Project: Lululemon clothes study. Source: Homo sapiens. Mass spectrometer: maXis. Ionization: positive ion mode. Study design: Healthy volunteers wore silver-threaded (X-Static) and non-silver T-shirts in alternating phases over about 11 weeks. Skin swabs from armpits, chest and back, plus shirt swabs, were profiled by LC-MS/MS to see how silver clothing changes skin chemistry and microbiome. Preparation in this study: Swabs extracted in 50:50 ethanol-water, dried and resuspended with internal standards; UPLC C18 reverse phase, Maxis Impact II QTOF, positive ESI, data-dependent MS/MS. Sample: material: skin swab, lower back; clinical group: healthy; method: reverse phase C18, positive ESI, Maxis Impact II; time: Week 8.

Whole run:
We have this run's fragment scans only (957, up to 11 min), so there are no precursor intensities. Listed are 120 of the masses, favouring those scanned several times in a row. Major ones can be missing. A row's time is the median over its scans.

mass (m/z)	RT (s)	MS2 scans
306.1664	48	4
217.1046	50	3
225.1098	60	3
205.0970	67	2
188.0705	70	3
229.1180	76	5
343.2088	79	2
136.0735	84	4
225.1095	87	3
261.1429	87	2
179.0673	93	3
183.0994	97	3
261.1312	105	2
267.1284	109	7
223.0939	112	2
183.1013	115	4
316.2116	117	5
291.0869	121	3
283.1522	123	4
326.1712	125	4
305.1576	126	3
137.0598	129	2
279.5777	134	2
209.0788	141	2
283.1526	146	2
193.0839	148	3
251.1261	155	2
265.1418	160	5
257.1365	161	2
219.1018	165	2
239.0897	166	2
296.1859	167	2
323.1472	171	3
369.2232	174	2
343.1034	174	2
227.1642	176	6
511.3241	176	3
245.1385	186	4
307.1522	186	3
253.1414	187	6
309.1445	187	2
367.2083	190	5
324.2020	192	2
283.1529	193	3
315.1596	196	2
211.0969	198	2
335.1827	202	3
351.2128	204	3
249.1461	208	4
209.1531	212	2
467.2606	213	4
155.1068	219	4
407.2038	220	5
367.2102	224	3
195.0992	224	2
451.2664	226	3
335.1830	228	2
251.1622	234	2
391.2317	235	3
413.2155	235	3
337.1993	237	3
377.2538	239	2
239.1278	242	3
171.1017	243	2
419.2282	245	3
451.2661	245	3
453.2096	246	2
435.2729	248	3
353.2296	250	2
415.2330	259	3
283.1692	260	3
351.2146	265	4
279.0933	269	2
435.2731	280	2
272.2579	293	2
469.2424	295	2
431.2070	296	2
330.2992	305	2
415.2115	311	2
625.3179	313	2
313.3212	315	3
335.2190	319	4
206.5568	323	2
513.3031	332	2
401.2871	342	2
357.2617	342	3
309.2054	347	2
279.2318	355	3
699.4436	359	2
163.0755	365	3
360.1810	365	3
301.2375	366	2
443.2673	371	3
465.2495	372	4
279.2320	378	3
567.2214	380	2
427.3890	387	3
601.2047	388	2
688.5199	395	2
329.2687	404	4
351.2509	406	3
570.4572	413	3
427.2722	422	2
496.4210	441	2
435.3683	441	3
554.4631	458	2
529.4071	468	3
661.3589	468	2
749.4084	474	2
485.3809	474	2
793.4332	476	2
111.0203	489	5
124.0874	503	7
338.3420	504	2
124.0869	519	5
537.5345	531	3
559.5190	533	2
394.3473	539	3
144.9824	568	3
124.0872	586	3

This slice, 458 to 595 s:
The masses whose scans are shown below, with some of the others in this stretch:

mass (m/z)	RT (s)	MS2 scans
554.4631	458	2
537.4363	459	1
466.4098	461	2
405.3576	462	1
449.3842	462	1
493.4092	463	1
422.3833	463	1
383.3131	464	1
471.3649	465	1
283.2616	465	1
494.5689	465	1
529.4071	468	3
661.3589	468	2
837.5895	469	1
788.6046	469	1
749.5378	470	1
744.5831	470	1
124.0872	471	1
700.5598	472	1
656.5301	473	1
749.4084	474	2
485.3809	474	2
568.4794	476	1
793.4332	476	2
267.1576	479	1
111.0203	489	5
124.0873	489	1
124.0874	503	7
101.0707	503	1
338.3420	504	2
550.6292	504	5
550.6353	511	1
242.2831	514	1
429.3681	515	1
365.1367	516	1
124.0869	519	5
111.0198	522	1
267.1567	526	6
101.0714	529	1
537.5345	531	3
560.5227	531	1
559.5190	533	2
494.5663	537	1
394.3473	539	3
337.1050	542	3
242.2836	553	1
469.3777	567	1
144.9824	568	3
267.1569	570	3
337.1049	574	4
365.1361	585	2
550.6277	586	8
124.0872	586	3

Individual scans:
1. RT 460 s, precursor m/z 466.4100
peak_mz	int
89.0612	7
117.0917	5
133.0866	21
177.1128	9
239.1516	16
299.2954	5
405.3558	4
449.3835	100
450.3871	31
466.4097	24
[M+NH4]+ of C25H52O6; a weak lead is CCCCCCCCCCCCCCCOCCOCCOCCOCCOCCO or something close to it. Confidence 0.55. Likely class: Organooxygen compounds.
Peak assignments: m/z 466.4097 C25H56NO6+ (precursor) | m/z 449.3835 C25H53O6+ | m/z 405.3558 C23H49O5+ | m/z 117.0917 C6H13O2+

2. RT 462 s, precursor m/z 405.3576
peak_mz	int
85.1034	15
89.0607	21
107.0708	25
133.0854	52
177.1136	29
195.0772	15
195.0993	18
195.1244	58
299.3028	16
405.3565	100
Ion C23H49O5+, likely [M+H]+ of C23H48O5; structure open. Confidence 0.86.
Peak assignments: m/z 405.3565 C23H49O5+ (precursor) | m/z 195.1244 C8H19O5+ | m/z 107.0708 C4H11O3+
Ranked candidates for C23H48O5 [M+H]+: 2-[2-[2-(2-pentadecoxyethoxy)ethoxy]ethoxy]ethanol, CCCCCCCCCCCCCCCOCCOCCOCCOCCO, p=29% | 1-[2-[2-[2-(2-pentoxyethoxy)ethoxy]ethoxy]ethoxy]decane, CCCCCCCCCCOCCOCCOCCOCCOCCCCC, p=5% | 2-[2-[2-(4-tridecoxybutoxy)ethoxy]ethoxy]ethanol, CCCCCCCCCCCCCOCCCCOCCOCCOCCO, p=4% | 1-[2-[2-[2-(2-heptoxyethoxy)ethoxy]ethoxy]ethoxy]octane, CCCCCCCCOCCOCCOCCOCCOCCCCCCC, p=4% | 2-[2-[2-(2-pentadecan-8-yloxyethoxy)ethoxy]ethoxy]ethanol, CCCCCCCC(CCCCCCC)OCCOCCOCCOCCO, p=3% | not listed, p=55%

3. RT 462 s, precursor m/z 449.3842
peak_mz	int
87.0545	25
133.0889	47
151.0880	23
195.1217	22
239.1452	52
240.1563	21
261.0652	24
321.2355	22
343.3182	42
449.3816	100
Appears at about the same time as scan 1, and the two masses fit one molecule, C25H52O6, as [M+NH4]+ there and [M+H]+ here. So this ion is probably C25H53O6+.

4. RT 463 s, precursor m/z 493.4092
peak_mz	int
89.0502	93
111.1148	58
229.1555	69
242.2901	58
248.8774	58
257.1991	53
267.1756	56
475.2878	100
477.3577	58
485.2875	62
Ion formula probably C27H57O7+. This scan alone may not settle the call. Much of the strong signal is not assigned to this ion.

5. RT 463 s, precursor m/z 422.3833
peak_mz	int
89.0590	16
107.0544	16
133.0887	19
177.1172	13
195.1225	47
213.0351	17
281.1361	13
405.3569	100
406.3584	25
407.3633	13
Elutes with scan 2, and together they fit one molecule, C23H48O5, as [M+H]+ there and [M+NH4]+ here. The ion is then C23H52NO5+.

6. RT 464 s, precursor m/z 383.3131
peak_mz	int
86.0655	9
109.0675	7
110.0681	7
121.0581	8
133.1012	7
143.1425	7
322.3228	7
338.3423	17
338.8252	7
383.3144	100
Ion formula probably C21H44NaO4+. Another ion of the same compound would help confirm this.

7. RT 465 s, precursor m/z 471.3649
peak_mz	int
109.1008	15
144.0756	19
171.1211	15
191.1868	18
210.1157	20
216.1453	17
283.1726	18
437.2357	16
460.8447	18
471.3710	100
Elutes with scan 1, and the two masses fit one molecule, C25H52O6, as [M+NH4]+ there and [M+Na]+ here. So this ion is probably C25H52NaO6+.

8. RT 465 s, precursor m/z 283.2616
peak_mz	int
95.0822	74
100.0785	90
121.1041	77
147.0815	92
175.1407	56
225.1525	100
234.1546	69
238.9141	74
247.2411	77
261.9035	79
Ion formula probably C18H35O2+. This scan alone may not settle the call. Much of the strong signal is not assigned to this ion.

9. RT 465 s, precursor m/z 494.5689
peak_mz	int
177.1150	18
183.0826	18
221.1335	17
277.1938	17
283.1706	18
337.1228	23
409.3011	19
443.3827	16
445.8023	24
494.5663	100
Ion formula probably C34H72N+. This scan alone may not settle the call. Much of the strong signal is not assigned to this ion.

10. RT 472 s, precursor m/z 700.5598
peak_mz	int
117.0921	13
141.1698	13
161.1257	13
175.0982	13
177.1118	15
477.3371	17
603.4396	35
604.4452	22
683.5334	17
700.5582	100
Ion formula probably C36H78NO11+. This scan alone may not settle the call.

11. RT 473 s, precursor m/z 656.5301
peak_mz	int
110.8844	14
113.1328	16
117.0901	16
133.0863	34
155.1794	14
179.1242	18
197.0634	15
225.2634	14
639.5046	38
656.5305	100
Ion formula probably C34H74NO10+.

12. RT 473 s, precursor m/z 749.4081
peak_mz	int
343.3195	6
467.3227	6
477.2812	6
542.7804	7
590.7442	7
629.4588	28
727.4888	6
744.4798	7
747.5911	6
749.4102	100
Formula: undetermined. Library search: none.

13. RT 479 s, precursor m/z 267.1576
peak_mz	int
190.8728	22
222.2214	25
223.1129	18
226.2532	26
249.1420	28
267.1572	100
Ion formula probably C15H23O4+. This scan alone may not settle the call.

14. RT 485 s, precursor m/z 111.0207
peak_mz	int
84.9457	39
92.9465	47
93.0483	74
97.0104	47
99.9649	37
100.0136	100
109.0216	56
Ion formula probably C2H8O3P+. This scan alone may not settle the call. Much of the strong signal is not assigned to this ion.

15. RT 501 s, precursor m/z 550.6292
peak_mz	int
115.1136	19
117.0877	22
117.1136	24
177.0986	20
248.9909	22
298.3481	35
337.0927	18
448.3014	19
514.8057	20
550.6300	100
Ion formula probably C38H80N+. Much of the strong signal is not assigned to this ion.

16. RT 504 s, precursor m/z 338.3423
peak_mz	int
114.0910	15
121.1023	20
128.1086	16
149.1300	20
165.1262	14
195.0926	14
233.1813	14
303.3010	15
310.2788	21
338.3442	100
Ion formula probably C22H44NO+. This scan alone may not settle the call.

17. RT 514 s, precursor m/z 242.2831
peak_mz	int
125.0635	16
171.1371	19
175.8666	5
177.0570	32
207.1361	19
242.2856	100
Ion formula probably C16H36N+. This scan alone may not settle the call.

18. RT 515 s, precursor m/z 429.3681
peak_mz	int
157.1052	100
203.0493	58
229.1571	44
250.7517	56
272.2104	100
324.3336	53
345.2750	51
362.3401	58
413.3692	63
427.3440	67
Ion formula probably C29H49O2+. This scan alone may not settle the call.

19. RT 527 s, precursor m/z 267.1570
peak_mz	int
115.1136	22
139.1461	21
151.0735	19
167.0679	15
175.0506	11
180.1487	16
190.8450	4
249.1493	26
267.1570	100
Composition C13H24NaO4+; not identified further. This scan alone may not settle the call. Confidence 0.96.
Peak assignments: m/z 267.1570 C13H24NaO4+ (precursor) | m/z 167.0679 C7H12NaO3+ | m/z 151.0735 C7H12NaO2+ | m/z 115.1136 C7H15O+

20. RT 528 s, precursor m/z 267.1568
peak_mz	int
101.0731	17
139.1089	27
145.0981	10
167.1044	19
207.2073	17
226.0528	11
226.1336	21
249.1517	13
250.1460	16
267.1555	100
Composition C13H24NaO4+; not identified further. This scan alone may not settle the call.

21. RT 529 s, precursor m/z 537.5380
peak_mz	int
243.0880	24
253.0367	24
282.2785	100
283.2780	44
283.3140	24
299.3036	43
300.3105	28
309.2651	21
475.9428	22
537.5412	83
Ion formula probably C34H69N2O2+.

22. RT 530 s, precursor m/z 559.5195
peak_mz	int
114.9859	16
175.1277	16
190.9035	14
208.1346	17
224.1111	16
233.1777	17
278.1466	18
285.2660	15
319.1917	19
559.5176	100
Ion formula probably C34H68N2NaO2+. Another ion of the same compound would help confirm this.

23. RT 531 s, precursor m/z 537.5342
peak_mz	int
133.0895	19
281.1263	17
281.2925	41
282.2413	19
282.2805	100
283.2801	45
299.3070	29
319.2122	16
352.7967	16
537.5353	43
Ion formula probably C34H69N2O2+.

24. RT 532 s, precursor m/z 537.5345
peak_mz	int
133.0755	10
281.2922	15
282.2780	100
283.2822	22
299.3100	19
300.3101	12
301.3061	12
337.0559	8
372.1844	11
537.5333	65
[M+H]+ of C34H68N2O2; a weak lead is N-[2-(hexadecanoylamino)ethyl]hexadecanamide, CCCCCCCCCCCCCCCC(=O)NCCNC(=O)CCCCCCCCCCCCCCC or something close to it. Confidence 0.59. Likely class: Fatty Acyls. This scan alone may not settle the call.
Peak assignments: m/z 537.5333 C34H69N2O2+ (precursor) | m/z 282.2780 C18H36NO+ | m/z 281.2922 C18H37N2+

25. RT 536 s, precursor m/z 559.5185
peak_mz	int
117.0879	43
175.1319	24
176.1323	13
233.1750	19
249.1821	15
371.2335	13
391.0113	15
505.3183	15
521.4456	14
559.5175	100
Elutes with scan 24, and together they fit one molecule, C34H68N2O2, as [M+H]+ there and [M+Na]+ here. That would make the ion C34H68N2NaO2+.

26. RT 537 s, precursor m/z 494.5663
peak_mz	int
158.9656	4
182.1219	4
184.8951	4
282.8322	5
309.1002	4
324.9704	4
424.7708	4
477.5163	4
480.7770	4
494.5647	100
Ion formula probably C34H72N+. This scan alone may not settle the call.

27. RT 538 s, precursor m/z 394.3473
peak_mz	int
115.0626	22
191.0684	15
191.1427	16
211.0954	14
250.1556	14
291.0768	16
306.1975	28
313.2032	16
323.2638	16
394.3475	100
Ion formula probably C28H44N+. This scan alone may not settle the call. Much of the strong signal is not assigned to this ion.

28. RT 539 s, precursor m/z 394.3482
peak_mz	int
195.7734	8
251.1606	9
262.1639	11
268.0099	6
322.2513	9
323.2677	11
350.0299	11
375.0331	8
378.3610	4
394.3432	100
Ion formula probably C28H44N+. This scan alone may not settle the call.

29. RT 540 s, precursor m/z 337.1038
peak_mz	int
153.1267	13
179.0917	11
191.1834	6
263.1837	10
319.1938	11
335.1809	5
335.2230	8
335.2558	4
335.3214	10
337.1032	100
Ion formula probably C18H18NaO5+. Another ion of the same compound would help confirm this.

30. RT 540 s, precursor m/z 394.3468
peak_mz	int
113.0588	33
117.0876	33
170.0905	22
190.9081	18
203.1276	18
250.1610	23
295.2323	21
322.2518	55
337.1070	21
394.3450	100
Ion formula probably C28H44N+. This scan alone may not settle the call.

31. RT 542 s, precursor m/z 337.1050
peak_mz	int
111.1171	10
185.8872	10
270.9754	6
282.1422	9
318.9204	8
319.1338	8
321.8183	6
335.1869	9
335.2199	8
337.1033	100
Ion formula probably C18H18NaO5+. Another ion of the same compound would help confirm this.

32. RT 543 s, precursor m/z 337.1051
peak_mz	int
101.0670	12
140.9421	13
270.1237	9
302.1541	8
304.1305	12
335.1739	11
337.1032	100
Composition C18H18NaO5+; not identified further. Another ion of the same compound would help confirm this.

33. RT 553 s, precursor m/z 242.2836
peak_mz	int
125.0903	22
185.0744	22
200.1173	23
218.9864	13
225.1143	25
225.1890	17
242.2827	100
Ion formula probably C16H36N+.

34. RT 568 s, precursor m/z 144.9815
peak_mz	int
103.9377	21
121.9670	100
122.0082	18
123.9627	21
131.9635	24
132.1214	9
Likely inorganic or metal-containing ion. Confidence 0.80.

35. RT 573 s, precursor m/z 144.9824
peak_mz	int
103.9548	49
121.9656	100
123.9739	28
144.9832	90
Likely inorganic or metal-containing ion. Confidence 0.80.

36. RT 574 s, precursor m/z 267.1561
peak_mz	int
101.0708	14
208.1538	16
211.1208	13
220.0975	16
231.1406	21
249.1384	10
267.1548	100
Ion formula probably C13H24NaO4+. This scan alone may not settle the call.

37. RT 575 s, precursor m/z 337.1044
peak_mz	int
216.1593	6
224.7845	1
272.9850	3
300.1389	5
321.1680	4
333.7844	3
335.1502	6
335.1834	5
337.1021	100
Ion formula probably C18H18NaO5+. Another ion of the same compound would help confirm this.

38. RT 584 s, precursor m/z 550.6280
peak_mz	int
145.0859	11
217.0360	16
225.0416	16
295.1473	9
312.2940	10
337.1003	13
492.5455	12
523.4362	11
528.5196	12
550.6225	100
Ion formula probably C38H80N+.

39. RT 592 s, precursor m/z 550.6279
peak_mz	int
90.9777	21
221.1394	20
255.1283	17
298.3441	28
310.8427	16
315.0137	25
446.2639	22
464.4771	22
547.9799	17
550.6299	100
Ion formula probably C38H80N+. Much of the strong signal is not assigned to this ion.

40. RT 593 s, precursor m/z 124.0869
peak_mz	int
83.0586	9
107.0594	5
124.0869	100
Composition C6H10N3+; not identified further. Confidence 1.00.
Peak assignments: m/z 124.0869 C6H10N3+ (precursor) | m/z 107.0594 C6H7N2+ | m/z 83.0586 C4H7N2+

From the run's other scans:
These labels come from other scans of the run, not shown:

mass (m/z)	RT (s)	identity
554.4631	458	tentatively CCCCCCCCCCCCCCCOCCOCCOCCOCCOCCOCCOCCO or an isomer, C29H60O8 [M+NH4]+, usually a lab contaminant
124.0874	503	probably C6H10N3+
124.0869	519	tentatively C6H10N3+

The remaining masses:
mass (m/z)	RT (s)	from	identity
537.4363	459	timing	probably [M+H]+ of the molecule that gives 554.4631 (tentatively CCCCCCCCCCCCCCCOCCOCCOCCOCCOCCOCCOCCO or an isomer), usually a lab contaminant
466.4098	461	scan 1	tentatively CCCCCCCCCCCCCCCOCCOCCOCCOCCOCCO or an isomer, C25H52O6 [M+NH4]+, usually a lab contaminant
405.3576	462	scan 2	probably C23H48O5 [M+H]+
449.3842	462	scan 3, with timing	probably [M+H]+ of the molecule that gives 466.4098 (tentatively CCCCCCCCCCCCCCCOCCOCCOCCOCCOCCO or an isomer), usually a lab contaminant
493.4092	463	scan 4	tentatively C27H57O7+ (the spectrum may be mixed)
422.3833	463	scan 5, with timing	probably [M+NH4]+ of the molecule that gives 405.3576 (C23H48O5)
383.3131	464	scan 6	tentatively C21H44NaO4+
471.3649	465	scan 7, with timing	probably [M+Na]+ of the molecule that gives 466.4098 (tentatively CCCCCCCCCCCCCCCOCCOCCOCCOCCOCCO or an isomer), usually a lab contaminant
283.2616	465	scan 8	tentatively C18H35O2+ (the spectrum may be mixed)
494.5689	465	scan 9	tentatively C34H72N+ (the spectrum may be mixed)
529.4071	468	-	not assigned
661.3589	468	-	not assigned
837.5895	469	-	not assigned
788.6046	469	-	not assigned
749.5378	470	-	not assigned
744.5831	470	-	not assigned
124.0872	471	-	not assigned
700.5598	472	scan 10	tentatively C36H78NO11+
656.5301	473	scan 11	tentatively C34H74NO10+
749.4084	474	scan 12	not assigned
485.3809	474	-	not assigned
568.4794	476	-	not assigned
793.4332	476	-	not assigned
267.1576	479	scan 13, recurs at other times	tentatively C15H23O4+ (perhaps background, or a peak's tail)
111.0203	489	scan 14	tentatively C2H8O3P+ (the spectrum may be mixed)
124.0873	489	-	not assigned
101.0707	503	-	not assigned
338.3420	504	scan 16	tentatively C22H44NO+
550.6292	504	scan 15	tentatively C38H80N+ (the spectrum may be mixed)
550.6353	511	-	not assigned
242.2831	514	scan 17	tentatively C16H36N+
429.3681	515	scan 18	tentatively C29H49O2+
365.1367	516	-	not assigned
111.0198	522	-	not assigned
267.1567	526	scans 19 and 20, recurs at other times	probably C13H24NaO4+ (perhaps background, or a peak's tail)
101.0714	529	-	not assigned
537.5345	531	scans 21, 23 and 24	tentatively N-[2-(hexadecanoylamino)ethyl]hexadecanamide or an isomer, C34H68N2O2 [M+H]+, usually a lab contaminant
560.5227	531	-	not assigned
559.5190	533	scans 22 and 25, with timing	probably [M+Na]+ of the molecule that gives 537.5345 (tentatively N-[2-(hexadecanoylamino)ethyl]hexadecanamide or an isomer), usually a lab contaminant
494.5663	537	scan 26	tentatively C34H72N+
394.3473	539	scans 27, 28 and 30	tentatively C28H44N+ (the spectrum may be mixed)
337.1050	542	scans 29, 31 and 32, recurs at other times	tentatively C18H18NaO5+ (perhaps background, or a peak's tail)
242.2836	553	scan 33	tentatively C16H36N+
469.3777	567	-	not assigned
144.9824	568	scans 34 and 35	probably an inorganic or metal-containing ion
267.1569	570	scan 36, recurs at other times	tentatively C13H24NaO4+ (perhaps background, or a peak's tail)
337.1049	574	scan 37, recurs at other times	tentatively C18H18NaO5+ (perhaps background, or a peak's tail)
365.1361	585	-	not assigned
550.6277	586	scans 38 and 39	tentatively C38H80N+
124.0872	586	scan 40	C6H10N3+

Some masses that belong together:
- At 458 s, 2 masses probably come from one molecule, tentatively CCCCCCCCCCCCCCCOCCOCCOCCOCCOCCOCCOCCO or an isomer (C29H60O8), usually a lab contaminant: 554.4631 [M+NH4]+ and 537.4363 [M+H]+.
- At 461 s, 3 masses probably come from one molecule, tentatively CCCCCCCCCCCCCCCOCCOCCOCCOCCOCCO or an isomer (C25H52O6), usually a lab contaminant: 466.4098 [M+NH4]+, 449.3842 [M+H]+ and 471.3649 [M+Na]+.
- At 462 s, 2 masses probably come from one molecule, C23H48O5: 405.3576 [M+H]+ and 422.3833 [M+NH4]+.
- At 531 s, 2 masses probably come from one molecule, tentatively N-[2-(hexadecanoylamino)ethyl]hexadecanamide or an isomer (C34H68N2O2), usually a lab contaminant: 537.5345 [M+H]+ and 559.5190 [M+Na]+.